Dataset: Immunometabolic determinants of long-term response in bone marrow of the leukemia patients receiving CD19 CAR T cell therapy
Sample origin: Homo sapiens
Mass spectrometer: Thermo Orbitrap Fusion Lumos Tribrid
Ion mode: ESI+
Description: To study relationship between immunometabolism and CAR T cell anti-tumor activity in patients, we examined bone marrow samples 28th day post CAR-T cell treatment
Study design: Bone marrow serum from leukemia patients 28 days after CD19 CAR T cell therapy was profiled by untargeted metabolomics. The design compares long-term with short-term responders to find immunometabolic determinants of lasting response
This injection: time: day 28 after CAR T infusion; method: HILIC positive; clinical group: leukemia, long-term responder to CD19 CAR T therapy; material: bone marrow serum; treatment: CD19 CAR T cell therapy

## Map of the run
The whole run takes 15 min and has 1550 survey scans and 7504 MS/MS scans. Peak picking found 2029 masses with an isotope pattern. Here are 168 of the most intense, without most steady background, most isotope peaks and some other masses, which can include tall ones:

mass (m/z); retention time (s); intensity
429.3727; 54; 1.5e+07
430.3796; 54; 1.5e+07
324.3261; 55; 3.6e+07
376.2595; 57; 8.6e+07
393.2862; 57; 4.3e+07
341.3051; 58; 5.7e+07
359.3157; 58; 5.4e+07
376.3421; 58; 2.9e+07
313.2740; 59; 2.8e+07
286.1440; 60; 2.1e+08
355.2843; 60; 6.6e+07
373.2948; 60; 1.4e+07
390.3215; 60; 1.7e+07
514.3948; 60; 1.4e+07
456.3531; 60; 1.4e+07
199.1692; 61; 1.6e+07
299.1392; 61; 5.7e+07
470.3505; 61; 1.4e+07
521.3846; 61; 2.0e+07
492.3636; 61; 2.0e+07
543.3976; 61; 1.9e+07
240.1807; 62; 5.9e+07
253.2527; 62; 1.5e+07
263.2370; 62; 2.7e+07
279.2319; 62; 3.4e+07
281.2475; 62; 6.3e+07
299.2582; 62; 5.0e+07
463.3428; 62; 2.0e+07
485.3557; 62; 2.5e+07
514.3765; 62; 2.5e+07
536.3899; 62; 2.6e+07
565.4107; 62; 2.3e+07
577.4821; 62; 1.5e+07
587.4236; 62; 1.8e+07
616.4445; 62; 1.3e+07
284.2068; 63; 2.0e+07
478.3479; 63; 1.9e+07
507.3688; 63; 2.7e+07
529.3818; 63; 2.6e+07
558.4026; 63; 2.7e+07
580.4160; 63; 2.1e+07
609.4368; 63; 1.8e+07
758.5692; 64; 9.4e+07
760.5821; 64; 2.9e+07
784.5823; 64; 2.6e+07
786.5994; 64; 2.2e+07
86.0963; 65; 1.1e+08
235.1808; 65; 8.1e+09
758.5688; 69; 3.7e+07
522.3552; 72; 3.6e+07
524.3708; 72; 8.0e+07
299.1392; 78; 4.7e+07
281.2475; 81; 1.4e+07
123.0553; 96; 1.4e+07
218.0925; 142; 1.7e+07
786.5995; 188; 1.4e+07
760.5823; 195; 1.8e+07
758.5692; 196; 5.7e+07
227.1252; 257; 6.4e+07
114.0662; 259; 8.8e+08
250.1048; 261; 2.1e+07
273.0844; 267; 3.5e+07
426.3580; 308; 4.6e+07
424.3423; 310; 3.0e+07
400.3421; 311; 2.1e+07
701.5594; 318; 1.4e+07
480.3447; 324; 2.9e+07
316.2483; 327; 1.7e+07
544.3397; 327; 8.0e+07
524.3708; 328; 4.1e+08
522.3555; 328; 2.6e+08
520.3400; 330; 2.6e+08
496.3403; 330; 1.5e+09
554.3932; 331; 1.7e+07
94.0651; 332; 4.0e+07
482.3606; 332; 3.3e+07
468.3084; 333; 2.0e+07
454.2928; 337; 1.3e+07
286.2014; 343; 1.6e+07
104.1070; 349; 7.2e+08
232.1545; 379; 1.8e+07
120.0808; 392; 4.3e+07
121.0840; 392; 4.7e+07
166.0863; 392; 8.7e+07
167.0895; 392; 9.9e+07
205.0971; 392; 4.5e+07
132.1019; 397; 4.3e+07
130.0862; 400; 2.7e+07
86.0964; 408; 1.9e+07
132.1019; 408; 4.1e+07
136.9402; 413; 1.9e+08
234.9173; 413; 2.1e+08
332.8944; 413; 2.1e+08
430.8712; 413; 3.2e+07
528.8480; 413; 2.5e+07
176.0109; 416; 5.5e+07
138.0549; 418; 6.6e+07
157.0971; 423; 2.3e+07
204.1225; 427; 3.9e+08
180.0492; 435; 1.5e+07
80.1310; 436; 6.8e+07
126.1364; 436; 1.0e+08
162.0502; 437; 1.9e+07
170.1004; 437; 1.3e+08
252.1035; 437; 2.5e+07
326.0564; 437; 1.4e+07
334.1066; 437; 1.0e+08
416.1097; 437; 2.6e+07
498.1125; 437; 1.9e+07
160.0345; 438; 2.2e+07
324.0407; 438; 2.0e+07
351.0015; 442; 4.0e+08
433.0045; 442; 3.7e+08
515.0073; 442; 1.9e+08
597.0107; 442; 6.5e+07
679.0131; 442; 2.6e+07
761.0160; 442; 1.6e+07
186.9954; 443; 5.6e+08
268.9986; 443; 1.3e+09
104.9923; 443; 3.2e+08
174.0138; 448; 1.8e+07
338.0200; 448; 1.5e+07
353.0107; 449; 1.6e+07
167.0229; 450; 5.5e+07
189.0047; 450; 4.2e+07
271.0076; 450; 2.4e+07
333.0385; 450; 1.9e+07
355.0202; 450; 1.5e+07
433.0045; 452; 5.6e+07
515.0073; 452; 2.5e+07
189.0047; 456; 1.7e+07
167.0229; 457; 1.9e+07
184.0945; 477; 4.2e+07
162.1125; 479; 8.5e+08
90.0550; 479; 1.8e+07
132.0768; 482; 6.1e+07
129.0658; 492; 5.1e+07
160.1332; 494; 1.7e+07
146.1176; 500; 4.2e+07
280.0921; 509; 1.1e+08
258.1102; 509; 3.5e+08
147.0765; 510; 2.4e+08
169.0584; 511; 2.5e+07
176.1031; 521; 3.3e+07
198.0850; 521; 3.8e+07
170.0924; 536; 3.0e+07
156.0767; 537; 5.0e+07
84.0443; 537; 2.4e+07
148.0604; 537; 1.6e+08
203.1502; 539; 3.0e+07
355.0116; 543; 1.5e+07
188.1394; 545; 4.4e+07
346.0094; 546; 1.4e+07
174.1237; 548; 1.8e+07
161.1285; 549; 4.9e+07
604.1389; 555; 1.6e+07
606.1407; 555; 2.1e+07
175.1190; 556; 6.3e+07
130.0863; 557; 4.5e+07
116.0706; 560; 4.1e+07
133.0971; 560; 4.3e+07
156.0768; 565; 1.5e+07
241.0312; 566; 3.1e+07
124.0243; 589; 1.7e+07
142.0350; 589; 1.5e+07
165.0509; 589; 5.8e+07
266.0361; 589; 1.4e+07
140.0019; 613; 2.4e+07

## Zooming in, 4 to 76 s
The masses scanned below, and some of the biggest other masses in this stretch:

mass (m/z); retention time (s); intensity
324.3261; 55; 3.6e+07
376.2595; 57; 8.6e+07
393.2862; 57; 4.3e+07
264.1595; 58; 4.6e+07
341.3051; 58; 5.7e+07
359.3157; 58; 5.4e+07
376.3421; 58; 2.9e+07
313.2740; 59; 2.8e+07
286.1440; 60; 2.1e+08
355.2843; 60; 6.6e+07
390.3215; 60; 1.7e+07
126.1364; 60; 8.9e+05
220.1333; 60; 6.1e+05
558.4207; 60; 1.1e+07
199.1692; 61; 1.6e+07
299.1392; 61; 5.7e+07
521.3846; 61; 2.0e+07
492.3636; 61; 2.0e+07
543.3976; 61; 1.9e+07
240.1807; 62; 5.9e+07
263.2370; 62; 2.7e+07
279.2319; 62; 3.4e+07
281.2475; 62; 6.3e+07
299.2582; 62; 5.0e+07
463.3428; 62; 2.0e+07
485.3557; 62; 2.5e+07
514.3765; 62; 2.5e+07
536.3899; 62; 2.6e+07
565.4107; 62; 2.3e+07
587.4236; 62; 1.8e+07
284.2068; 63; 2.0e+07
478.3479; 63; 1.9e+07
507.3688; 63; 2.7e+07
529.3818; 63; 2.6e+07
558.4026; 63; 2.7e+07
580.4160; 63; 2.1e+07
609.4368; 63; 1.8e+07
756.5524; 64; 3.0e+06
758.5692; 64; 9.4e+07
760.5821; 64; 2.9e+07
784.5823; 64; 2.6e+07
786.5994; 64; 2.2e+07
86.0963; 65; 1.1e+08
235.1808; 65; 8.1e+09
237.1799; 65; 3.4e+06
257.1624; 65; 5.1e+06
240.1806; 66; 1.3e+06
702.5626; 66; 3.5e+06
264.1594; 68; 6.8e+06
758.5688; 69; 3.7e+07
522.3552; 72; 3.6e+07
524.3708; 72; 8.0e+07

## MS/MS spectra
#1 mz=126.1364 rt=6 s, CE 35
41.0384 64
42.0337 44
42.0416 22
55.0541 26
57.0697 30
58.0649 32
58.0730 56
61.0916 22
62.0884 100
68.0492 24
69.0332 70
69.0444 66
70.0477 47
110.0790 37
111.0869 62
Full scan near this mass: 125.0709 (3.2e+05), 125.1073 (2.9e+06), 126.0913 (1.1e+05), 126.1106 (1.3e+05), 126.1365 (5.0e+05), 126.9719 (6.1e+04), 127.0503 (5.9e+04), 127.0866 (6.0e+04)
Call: Precursor loses C5H8 to 58.0730.

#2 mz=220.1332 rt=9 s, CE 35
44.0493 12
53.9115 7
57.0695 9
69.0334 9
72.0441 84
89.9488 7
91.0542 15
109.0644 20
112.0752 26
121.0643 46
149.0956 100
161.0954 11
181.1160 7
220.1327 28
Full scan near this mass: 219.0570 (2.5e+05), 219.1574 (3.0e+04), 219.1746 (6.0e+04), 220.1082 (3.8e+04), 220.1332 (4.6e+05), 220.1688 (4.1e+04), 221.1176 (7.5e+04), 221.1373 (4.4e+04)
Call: Ion formula C13H18NO2+; adduct and structure open. Estimated probability 0.98.
Annotated peaks:
- 44.0493 C2H6N+
- 57.0695 C4H9+
- 69.0334 C4H5O+
- 72.0441 C3H6NO+
- 91.0542 C7H7+
- 109.0644 C7H9O+
- 112.0752 C6H10NO+
- 121.0643 C8H9O+ (loss of C5H9NO)
- 149.0956 C10H13O+ (loss of C3H5NO)
- 161.0954 C11H13O+ (loss of C2H5NO)
- 220.1327 precursor

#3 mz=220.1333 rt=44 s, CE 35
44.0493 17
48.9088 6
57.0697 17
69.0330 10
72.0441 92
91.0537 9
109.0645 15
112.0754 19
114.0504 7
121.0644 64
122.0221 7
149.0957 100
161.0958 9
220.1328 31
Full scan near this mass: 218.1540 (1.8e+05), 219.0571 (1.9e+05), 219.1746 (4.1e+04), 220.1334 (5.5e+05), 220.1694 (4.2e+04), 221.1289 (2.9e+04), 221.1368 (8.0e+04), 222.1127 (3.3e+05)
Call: Ion formula C13H18NO2+; adduct and structure open. Estimated probability 0.98.
Annotated peaks:
- 44.0493 C2H6N+
- 57.0697 C4H9+
- 69.0330 C4H5O+
- 72.0441 C3H6NO+
- 91.0537 C7H7+
- 109.0645 C7H9O+
- 112.0754 C6H10NO+
- 121.0644 C8H9O+ (loss of C5H9NO)
- 149.0957 C10H13O+ (loss of C3H5NO)
- 161.0958 C11H13O+ (loss of C2H5NO)
- 220.1328 precursor

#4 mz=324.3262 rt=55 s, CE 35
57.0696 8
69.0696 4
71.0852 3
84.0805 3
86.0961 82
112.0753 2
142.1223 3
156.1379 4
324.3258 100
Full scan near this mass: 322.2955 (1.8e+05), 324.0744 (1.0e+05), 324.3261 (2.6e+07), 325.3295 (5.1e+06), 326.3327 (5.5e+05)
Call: Ion C21H42NO+, likely [M+H]+ of C21H41NO; structure open. Estimated probability 0.71.
Annotated peaks:
- 57.0696 C4H9+
- 69.0696 C5H9+
- 86.0961 C5H12N+
- 156.1379 C9H18NO+
- 324.3258 precursor

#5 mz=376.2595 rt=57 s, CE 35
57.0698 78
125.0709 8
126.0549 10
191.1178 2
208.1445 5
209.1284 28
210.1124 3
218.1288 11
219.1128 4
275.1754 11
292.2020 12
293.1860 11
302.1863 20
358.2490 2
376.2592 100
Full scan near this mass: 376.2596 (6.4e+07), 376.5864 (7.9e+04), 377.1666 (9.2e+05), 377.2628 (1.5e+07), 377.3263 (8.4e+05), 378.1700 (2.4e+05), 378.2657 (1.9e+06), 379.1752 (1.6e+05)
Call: Tentatively CC(C)(C)C(=O)Nc1cc(NC(=O)C(C)(C)C)cc(NC(=O)C(C)(C)C)c1 or a related isomer (C21H33N3O3, [M+H]+). Estimated probability 0.53. Class: Benzene and substituted derivatives.
Annotated peaks:
- 57.0698 C4H9+
- 125.0709 C6H9N2O+
- 126.0549 C6H8NO2+
- 208.1445 C11H18N3O+
- 209.1284 C11H17N2O2+
- 218.1288 C12H16N3O+
- 219.1128 C12H15N2O2+
- 275.1754 C16H23N2O2+
- 292.2020 C18H28O3+•
- 302.1863 C19H26O3+•
- 376.2592 precursor
Structure candidates for C21H33N3O3 [M+H]+, most likely first:
- CC(C)(C)C(=O)Nc1cc(NC(=O)C(C)(C)C)cc(NC(=O)C(C)(C)C)c1, p=44%
- other, p=56%

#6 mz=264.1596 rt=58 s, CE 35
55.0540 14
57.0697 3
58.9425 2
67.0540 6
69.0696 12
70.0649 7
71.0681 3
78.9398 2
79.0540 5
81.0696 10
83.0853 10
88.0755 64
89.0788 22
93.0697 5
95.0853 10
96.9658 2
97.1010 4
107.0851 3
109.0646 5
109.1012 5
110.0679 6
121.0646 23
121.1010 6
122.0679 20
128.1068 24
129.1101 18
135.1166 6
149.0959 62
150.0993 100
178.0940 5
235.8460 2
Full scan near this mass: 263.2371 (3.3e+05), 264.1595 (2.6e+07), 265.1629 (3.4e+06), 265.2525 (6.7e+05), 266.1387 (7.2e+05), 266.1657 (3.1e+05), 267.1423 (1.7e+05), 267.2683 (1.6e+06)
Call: Ion C15H22NO3+, likely [M+H]+ of C15H21NO3; structure open. Estimated probability 0.94.
Annotated peaks:
- 55.0540 C4H7+
- 67.0540 C5H7+
- 69.0696 C5H9+
- 70.0649 C4H8N+
- 79.0540 C6H7+
- 81.0696 C6H9+
- 83.0853 C6H11+
- 88.0755 C4H10NO+
- 93.0697 C7H9+
- 95.0853 C7H11+
- 97.1010 C7H13+
- 109.0646 C7H9O+
- 109.1012 C8H13+
- 121.0646 C8H9O+
- 121.1010 C9H13+
- 128.1068 C7H14NO+
- 135.1166 C10H15+
- 149.0959 C10H13O+
Structure candidates for C15H21NO3 [M+H]+, most likely first:
- 1-(4-methoxyphenyl)-2-methyl-2-morpholin-4-ylpropan-1-one, COc1ccc(C(=O)C(C)(C)N2CCOCC2)cc1, p=27%
- 1-(3-methoxyphenyl)-2-methyl-2-morpholin-4-ylpropan-1-one, COc1cccc(C(=O)C(C)(C)N2CCOCC2)c1, p=5%
- 2-(4-methoxyphenyl)-2-methyl-1-morpholin-4-ylpropan-1-one, COc1ccc(C(C)(C)C(=O)N2CCOCC2)cc1, p=4%
- other, p=64%

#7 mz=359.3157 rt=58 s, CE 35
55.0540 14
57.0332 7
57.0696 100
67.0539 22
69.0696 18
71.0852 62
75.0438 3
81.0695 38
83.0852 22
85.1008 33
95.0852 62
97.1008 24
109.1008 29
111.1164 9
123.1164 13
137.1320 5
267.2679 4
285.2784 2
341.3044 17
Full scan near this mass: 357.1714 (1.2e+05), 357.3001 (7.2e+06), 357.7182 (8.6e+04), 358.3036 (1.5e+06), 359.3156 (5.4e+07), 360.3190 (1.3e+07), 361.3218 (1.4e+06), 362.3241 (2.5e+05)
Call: [M+H]+ of MG 18:0, C21H42O4; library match, given at the level the spectrum supports. The spectrum gives chain length, not branching or attachment site.
Annotated peaks:
- 55.0540 C4H7+
- 57.0332 C3H5O+
- 57.0696 C4H9+
- 67.0539 C5H7+
- 69.0696 C5H9+
- 71.0852 C5H11+
- 75.0438 C3H7O2+
- 81.0695 C6H9+
- 83.0852 C6H11+
- 85.1008 C6H13+
- 95.0852 C7H11+
- 97.1008 C7H13+
- 109.1008 C8H13+
- 111.1164 C8H15+
- 123.1164 C9H15+
- 137.1320 C10H17+
- 341.3044 C21H41O3+ (loss of H2O)

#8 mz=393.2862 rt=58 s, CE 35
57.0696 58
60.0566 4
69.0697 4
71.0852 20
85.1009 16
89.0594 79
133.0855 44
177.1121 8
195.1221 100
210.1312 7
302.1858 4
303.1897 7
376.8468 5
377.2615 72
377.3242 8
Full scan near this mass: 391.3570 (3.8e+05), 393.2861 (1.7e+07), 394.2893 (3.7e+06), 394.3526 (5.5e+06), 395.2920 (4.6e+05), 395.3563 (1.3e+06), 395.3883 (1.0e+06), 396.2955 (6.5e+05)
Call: Elutes with scan 5, and together they fit one molecule, C21H33N3O3, as [M+H]+ there and [M+NH4]+ here. That would make the ion C21H37N4O3+.
Annotated peaks:
- 57.0696 C4H9+
- 71.0852 C5H11+
- 85.1009 C6H13+

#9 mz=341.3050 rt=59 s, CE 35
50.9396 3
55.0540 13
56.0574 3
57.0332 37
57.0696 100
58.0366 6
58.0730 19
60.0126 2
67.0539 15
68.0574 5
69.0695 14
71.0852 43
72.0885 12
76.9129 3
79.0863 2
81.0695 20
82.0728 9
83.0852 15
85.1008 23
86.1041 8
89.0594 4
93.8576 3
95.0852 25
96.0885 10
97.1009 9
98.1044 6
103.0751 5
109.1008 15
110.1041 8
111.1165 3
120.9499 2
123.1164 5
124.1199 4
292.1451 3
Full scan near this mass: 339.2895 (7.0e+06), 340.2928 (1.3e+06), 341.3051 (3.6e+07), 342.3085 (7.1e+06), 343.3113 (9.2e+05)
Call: Appears at about the same time as scan 7, and together they fit one molecule, C21H42O4, as [M+H]+ there and [M+H-H2O]+ here. Probably MG 18:0, C21H42O4, as [M+H-H2O]+. Estimated probability 0.89.
Annotated peaks:
- 55.0540 C4H7+
- 57.0332 C3H5O+
- 57.0696 C4H9+
- 67.0539 C5H7+
- 69.0695 C5H9+
- 71.0852 C5H11+
- 81.0695 C6H9+
- 83.0852 C6H11+
- 85.1008 C6H13+
- 95.0852 C7H11+
- 97.1009 C7H13+
- 103.0751 C5H11O2+
- 109.1008 C8H13+
- 123.1164 C9H15+

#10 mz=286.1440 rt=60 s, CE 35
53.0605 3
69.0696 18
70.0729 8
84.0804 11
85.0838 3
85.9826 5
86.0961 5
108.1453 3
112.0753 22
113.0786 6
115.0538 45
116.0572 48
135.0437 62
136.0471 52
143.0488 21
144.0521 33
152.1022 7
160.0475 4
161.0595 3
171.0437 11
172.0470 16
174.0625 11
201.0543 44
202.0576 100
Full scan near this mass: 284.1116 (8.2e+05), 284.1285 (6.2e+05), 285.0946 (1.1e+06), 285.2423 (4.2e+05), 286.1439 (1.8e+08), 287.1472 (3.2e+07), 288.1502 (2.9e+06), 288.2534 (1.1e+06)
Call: Ion formula C17H20NO3+; adduct and structure open. Some main peaks are unassigned, so the spectrum may be mixed.

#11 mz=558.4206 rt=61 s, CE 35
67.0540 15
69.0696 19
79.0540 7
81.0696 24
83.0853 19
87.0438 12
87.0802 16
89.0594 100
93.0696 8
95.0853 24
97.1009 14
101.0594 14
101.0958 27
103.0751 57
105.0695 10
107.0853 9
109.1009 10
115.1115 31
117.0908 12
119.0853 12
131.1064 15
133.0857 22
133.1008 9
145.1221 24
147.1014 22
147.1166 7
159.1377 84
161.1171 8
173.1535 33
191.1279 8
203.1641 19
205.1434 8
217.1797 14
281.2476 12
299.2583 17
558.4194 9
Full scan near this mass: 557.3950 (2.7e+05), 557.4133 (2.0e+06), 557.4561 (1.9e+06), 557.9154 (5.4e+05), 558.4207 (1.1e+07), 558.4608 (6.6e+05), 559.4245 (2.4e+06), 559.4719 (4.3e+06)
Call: Ion C27H60NO10+, likely [M+NH4]+ of C27H56O10; structure open. Estimated probability 0.89.
Annotated peaks:
- 67.0540 C5H7+
- 69.0696 C5H9+
- 79.0540 C6H7+
- 81.0696 C6H9+
- 83.0853 C6H11+
- 87.0438 C4H7O2+
- 87.0802 C5H11O+
- 89.0594 C4H9O2+
- 93.0696 C7H9+
- 95.0853 C7H11+
- 97.1009 C7H13+
- 101.0594 C5H9O2+
- 101.0958 C6H13O+
- 103.0751 C5H11O2+
- 105.0695 C8H9+
- 107.0853 C8H11+
- 109.1009 C8H13+
- 115.1115 C7H15O+
- 117.0908 C6H13O2+
- 119.0853 C9H11+
- 131.1064 C7H15O2+
- 133.0857 C6H13O3+
- 133.1008 C10H13+
- 145.1221 C8H17O2+
- 147.1014 C7H15O3+
- 147.1166 C11H15+
- 159.1377 C9H19O2+
- 161.1171 C8H17O3+
- 173.1535 C10H21O2+
- 191.1279 C9H19O4+
- 203.1641 C11H23O3+
- 205.1434 C10H21O4+
- 217.1797 C12H25O3+
- 558.4194 precursor
Structure candidates for C27H56O10 [M+NH4]+, most likely first:
- CCCCCOCCOCCOCCOCCOCCOCCOCCOCCOCCOCCCC, p=11%
- other, p=89%

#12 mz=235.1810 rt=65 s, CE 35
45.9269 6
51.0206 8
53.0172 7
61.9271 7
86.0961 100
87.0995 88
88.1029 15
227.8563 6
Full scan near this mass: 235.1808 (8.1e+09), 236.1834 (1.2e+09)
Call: Ion C14H23N2O+, likely [M+H]+ of C14H22N2O; structure open. Some main peaks are unassigned, so the spectrum may be mixed.

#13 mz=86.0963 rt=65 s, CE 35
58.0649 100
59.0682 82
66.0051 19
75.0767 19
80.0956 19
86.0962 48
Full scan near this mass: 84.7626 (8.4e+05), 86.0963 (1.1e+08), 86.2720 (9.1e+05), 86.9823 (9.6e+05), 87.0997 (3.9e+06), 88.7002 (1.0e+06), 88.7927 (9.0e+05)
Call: Comes out with scan 12, whose fragments include this mass, so it may be a piece broken off in the ion source. Without that clue: Ion formula C5H12N+; adduct and structure open. Possibly formed in the source.

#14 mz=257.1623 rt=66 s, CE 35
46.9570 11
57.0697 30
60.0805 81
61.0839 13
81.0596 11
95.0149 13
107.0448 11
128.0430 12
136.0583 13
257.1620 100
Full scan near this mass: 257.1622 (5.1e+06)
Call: Elutes with scan 12, and together they fit one molecule, C14H22N2O, as [M+H]+ there and [M+Na]+ here. So this ion is probably C14H22N2NaO+.
Annotated peaks:
- 57.0697 C4H9+
- 60.0805 C3H10N+
- 257.1620 precursor

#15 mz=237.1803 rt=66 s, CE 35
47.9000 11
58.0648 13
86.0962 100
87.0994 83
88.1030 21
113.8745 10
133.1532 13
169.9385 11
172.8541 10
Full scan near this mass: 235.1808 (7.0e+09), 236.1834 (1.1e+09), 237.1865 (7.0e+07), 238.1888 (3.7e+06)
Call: Best ion formula, uncertain: C10H25N2O4+. A better scan would help confirm this. Some main peaks are unassigned, so the spectrum may be mixed. The spectrum may be mixed.

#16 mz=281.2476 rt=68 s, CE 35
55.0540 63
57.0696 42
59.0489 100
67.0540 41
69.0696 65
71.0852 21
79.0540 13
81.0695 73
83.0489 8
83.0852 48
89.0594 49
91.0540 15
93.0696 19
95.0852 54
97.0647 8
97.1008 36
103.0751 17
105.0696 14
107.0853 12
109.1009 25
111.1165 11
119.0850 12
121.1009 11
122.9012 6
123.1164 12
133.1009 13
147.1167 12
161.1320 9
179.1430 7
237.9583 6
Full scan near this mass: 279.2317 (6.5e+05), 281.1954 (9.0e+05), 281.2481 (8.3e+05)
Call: Ion formula C18H33O2+; adduct and structure open. Estimated probability 1.00. The spectrum may be mixed.
Annotated peaks:
- 55.0540 C4H7+
- 57.0696 C4H9+
- 59.0489 C3H7O+
- 67.0540 C5H7+
- 69.0696 C5H9+
- 71.0852 C5H11+
- 79.0540 C6H7+
- 81.0695 C6H9+
- 83.0489 C5H7O+
- 83.0852 C6H11+
- 91.0540 C7H7+
- 93.0696 C7H9+
- 95.0852 C7H11+
- 97.0647 C6H9O+
- 97.1008 C7H13+
- 103.0751 C5H11O2+
- 105.0696 C8H9+
- 107.0853 C8H11+
- 109.1009 C8H13+
- 111.1165 C8H15+
- 119.0850 C9H11+
- 121.1009 C9H13+
- 123.1164 C9H15+
- 133.1009 C10H13+
- 147.1167 C11H15+
- 179.1430 C12H19O+

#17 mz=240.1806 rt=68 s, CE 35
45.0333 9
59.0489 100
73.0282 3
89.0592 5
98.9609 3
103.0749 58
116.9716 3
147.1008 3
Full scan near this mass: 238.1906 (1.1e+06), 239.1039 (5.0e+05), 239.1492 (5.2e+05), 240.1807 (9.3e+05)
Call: Tentatively Tetraglyme, COCCOCCOCCOCCOC (C10H22O5, [M+NH4]+). Estimated probability 0.55. Class: Organooxygen compounds.
Annotated peaks:
- 45.0333 C2H5O+
- 59.0489 C3H7O+
- 89.0592 C4H9O2+
- 103.0749 C5H11O2+
Structure candidates for C10H22O5 [M+NH4]+, most likely first:
- Tetraglyme, COCCOCCOCCOCCOC, p=55%
- other, p=45%

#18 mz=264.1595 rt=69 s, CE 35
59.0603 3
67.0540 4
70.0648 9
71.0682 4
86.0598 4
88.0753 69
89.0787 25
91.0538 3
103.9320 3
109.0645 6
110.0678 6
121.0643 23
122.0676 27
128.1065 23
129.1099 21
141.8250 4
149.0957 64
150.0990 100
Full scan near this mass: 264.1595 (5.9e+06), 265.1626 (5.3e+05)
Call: Ion C15H22NO3+, likely [M+H]+ of C15H21NO3; structure open. Estimated probability 0.96.
Annotated peaks:
- 70.0648 C4H8N+
- 88.0753 C4H10NO+
- 109.0645 C7H9O+
- 121.0643 C8H9O+
- 128.1065 C7H14NO+
- 149.0957 C10H13O+
Structure candidates for C15H21NO3 [M+H]+, most likely first:
- 1-(4-methoxyphenyl)-2-methyl-2-morpholin-4-ylpropan-1-one, COc1ccc(C(=O)C(C)(C)N2CCOCC2)cc1, p=27%
- 1-(3-methoxyphenyl)-2-methyl-2-morpholin-4-ylpropan-1-one, COc1cccc(C(=O)C(C)(C)N2CCOCC2)c1, p=5%
- 2-(4-methoxyphenyl)-2-methyl-1-morpholin-4-ylpropan-1-one, COc1ccc(C(C)(C)C(=O)N2CCOCC2)cc1, p=4%
- other, p=64%

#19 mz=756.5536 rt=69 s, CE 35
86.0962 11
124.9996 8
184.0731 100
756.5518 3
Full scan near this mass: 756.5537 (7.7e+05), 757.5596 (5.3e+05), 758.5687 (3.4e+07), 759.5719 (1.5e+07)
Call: Ion C42H79NO8P+, likely [M+H]+ of C42H78NO8P; structure open. Estimated probability 0.93.
Annotated peaks:
- 86.0962 C5H12N+
- 124.9996 C2H6O4P+
- 184.0731 C5H15NO4P+
- 756.5518 precursor

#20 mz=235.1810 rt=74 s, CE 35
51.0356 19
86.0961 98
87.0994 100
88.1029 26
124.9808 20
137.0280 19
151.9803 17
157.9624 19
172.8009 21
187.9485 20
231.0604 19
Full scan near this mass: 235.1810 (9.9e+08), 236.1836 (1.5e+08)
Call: Ion formula C14H23N2O+; adduct and structure open. A better scan would help confirm this. Some main peaks are unassigned, so the spectrum may be mixed.

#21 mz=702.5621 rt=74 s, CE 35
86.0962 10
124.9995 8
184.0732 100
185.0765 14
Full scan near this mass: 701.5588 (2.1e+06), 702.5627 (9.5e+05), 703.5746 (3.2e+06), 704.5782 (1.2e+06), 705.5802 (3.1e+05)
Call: Probably SM 34:2;O2, C39H77N2O6P, as [M+H]+. What was isolated is the M+1 isotope of that ion. Estimated probability 0.88.

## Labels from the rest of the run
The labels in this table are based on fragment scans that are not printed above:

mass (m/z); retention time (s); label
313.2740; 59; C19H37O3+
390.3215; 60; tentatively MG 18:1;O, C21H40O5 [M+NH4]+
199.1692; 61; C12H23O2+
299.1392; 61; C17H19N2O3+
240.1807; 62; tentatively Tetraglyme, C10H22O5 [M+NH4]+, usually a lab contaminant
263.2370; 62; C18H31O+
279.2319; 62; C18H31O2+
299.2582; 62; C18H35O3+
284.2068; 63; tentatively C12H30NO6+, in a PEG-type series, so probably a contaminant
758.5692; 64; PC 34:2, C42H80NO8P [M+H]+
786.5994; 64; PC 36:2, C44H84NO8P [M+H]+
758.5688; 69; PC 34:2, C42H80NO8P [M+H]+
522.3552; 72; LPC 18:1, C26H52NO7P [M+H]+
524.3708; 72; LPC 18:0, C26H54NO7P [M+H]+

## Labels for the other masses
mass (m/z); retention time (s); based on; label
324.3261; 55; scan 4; probably C21H41NO [M+H]+
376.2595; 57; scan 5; tentatively CC(C)(C)C(=O)Nc1cc(NC(=O)C(C)(C)C)cc(NC(=O)C(C)(C)C)c1 or an isomer, C21H33N3O3 [M+H]+, usually a lab contaminant
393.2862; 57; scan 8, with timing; probably [M+NH4]+ of the molecule that gives 376.2595 (C21H33N3O3), usually a lab contaminant
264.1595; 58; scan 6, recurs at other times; probably C15H21NO3 [M+H]+ (perhaps background, or a peak's tail)
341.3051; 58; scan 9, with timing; probably [M+H-H2O]+ of the molecule that gives 359.3157 (putatively MG 18:0)
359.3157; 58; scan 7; putatively MG 18:0, C21H42O4 [M+H]+
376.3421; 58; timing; probably [M+NH4]+ of the molecule that gives 359.3157 (putatively MG 18:0)
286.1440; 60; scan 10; probably C17H20NO3+ (the spectrum may be mixed)
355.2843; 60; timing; probably [M+H-H2O]+ of the molecule that gives 390.3215 (tentatively MG 18:1;O)
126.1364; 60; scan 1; unassigned
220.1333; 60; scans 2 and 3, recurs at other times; C13H18NO2+ (perhaps background, or a peak's tail)
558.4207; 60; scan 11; probably C27H56O10 [M+NH4]+, in a PEG-type series, so probably a contaminant
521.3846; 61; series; likely an ethoxylated polymer, one of a series with steps of C2H4O
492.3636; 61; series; likely an ethoxylated polymer, one of a series with steps of C2H4O
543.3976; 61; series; likely an ethoxylated polymer, one of a series with steps of C2H4O
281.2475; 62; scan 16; C18H33O2+ (the spectrum may be mixed)
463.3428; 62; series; likely an ethoxylated polymer, one of a series with steps of C2H4O
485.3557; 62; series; likely an ethoxylated polymer, one of a series with steps of C2H4O
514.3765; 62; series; likely an ethoxylated polymer, one of a series with steps of C2H4O
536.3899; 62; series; likely an ethoxylated polymer, one of a series with steps of C2H4O
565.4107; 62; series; likely an ethoxylated polymer, one of a series with steps of C2H4O
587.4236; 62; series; likely an ethoxylated polymer, one of a series with steps of C2H4O
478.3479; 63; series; likely an ethoxylated polymer, one of a series with steps of C2H4O
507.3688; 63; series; likely an ethoxylated polymer, one of a series with steps of C2H4O
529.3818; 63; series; likely an ethoxylated polymer, one of a series with steps of C2H4O
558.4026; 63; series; likely an ethoxylated polymer, one of a series with steps of C2H4O
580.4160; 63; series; likely an ethoxylated polymer, one of a series with steps of C2H4O
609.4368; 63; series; likely an ethoxylated polymer, one of a series with steps of C2H4O
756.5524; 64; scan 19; probably C42H78NO8P [M+H]+
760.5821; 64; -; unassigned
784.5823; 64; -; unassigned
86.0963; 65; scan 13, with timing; C5H12N+, probably an in-source fragment of the molecule that gives 235.1808 (C14H22N2O)
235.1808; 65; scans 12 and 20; probably C14H22N2O [M+H]+ (the spectrum may be mixed)
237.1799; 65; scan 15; tentatively C10H25N2O4+ (the spectrum may be mixed)
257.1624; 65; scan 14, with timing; probably [M+Na]+ of the molecule that gives 235.1808 (C14H22N2O)
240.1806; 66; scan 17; tentatively Tetraglyme, C10H22O5 [M+NH4]+, usually a lab contaminant
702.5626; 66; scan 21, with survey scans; probably an isotope peak of 701.5596
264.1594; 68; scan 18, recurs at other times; probably C15H21NO3 [M+H]+ (perhaps background, or a peak's tail)

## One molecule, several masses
- At 57 s, 2 masses probably come from one molecule, tentatively CC(C)(C)C(=O)Nc1cc(NC(=O)C(C)(C)C)cc(NC(=O)C(C)(C)C)c1 or an isomer (C21H33N3O3), usually a lab contaminant: 376.2595 [M+H]+ and 393.2862 [M+NH4]+.
- At 58 s, 3 masses probably come from one molecule, putatively MG 18:0 (C21H42O4): 359.3157 [M+H]+, 376.3421 [M+NH4]+ and 341.3051 [M+H-H2O]+.
- At 60 s, 2 masses probably come from one molecule, tentatively MG 18:1;O (C21H40O5): 390.3215 [M+NH4]+ and 355.2843 [M+H-H2O]+.
- At 65 s, 3 masses probably come from one molecule, C14H22N2O: 235.1808 [M+H]+, 257.1624 [M+Na]+ and 86.0963 fragment.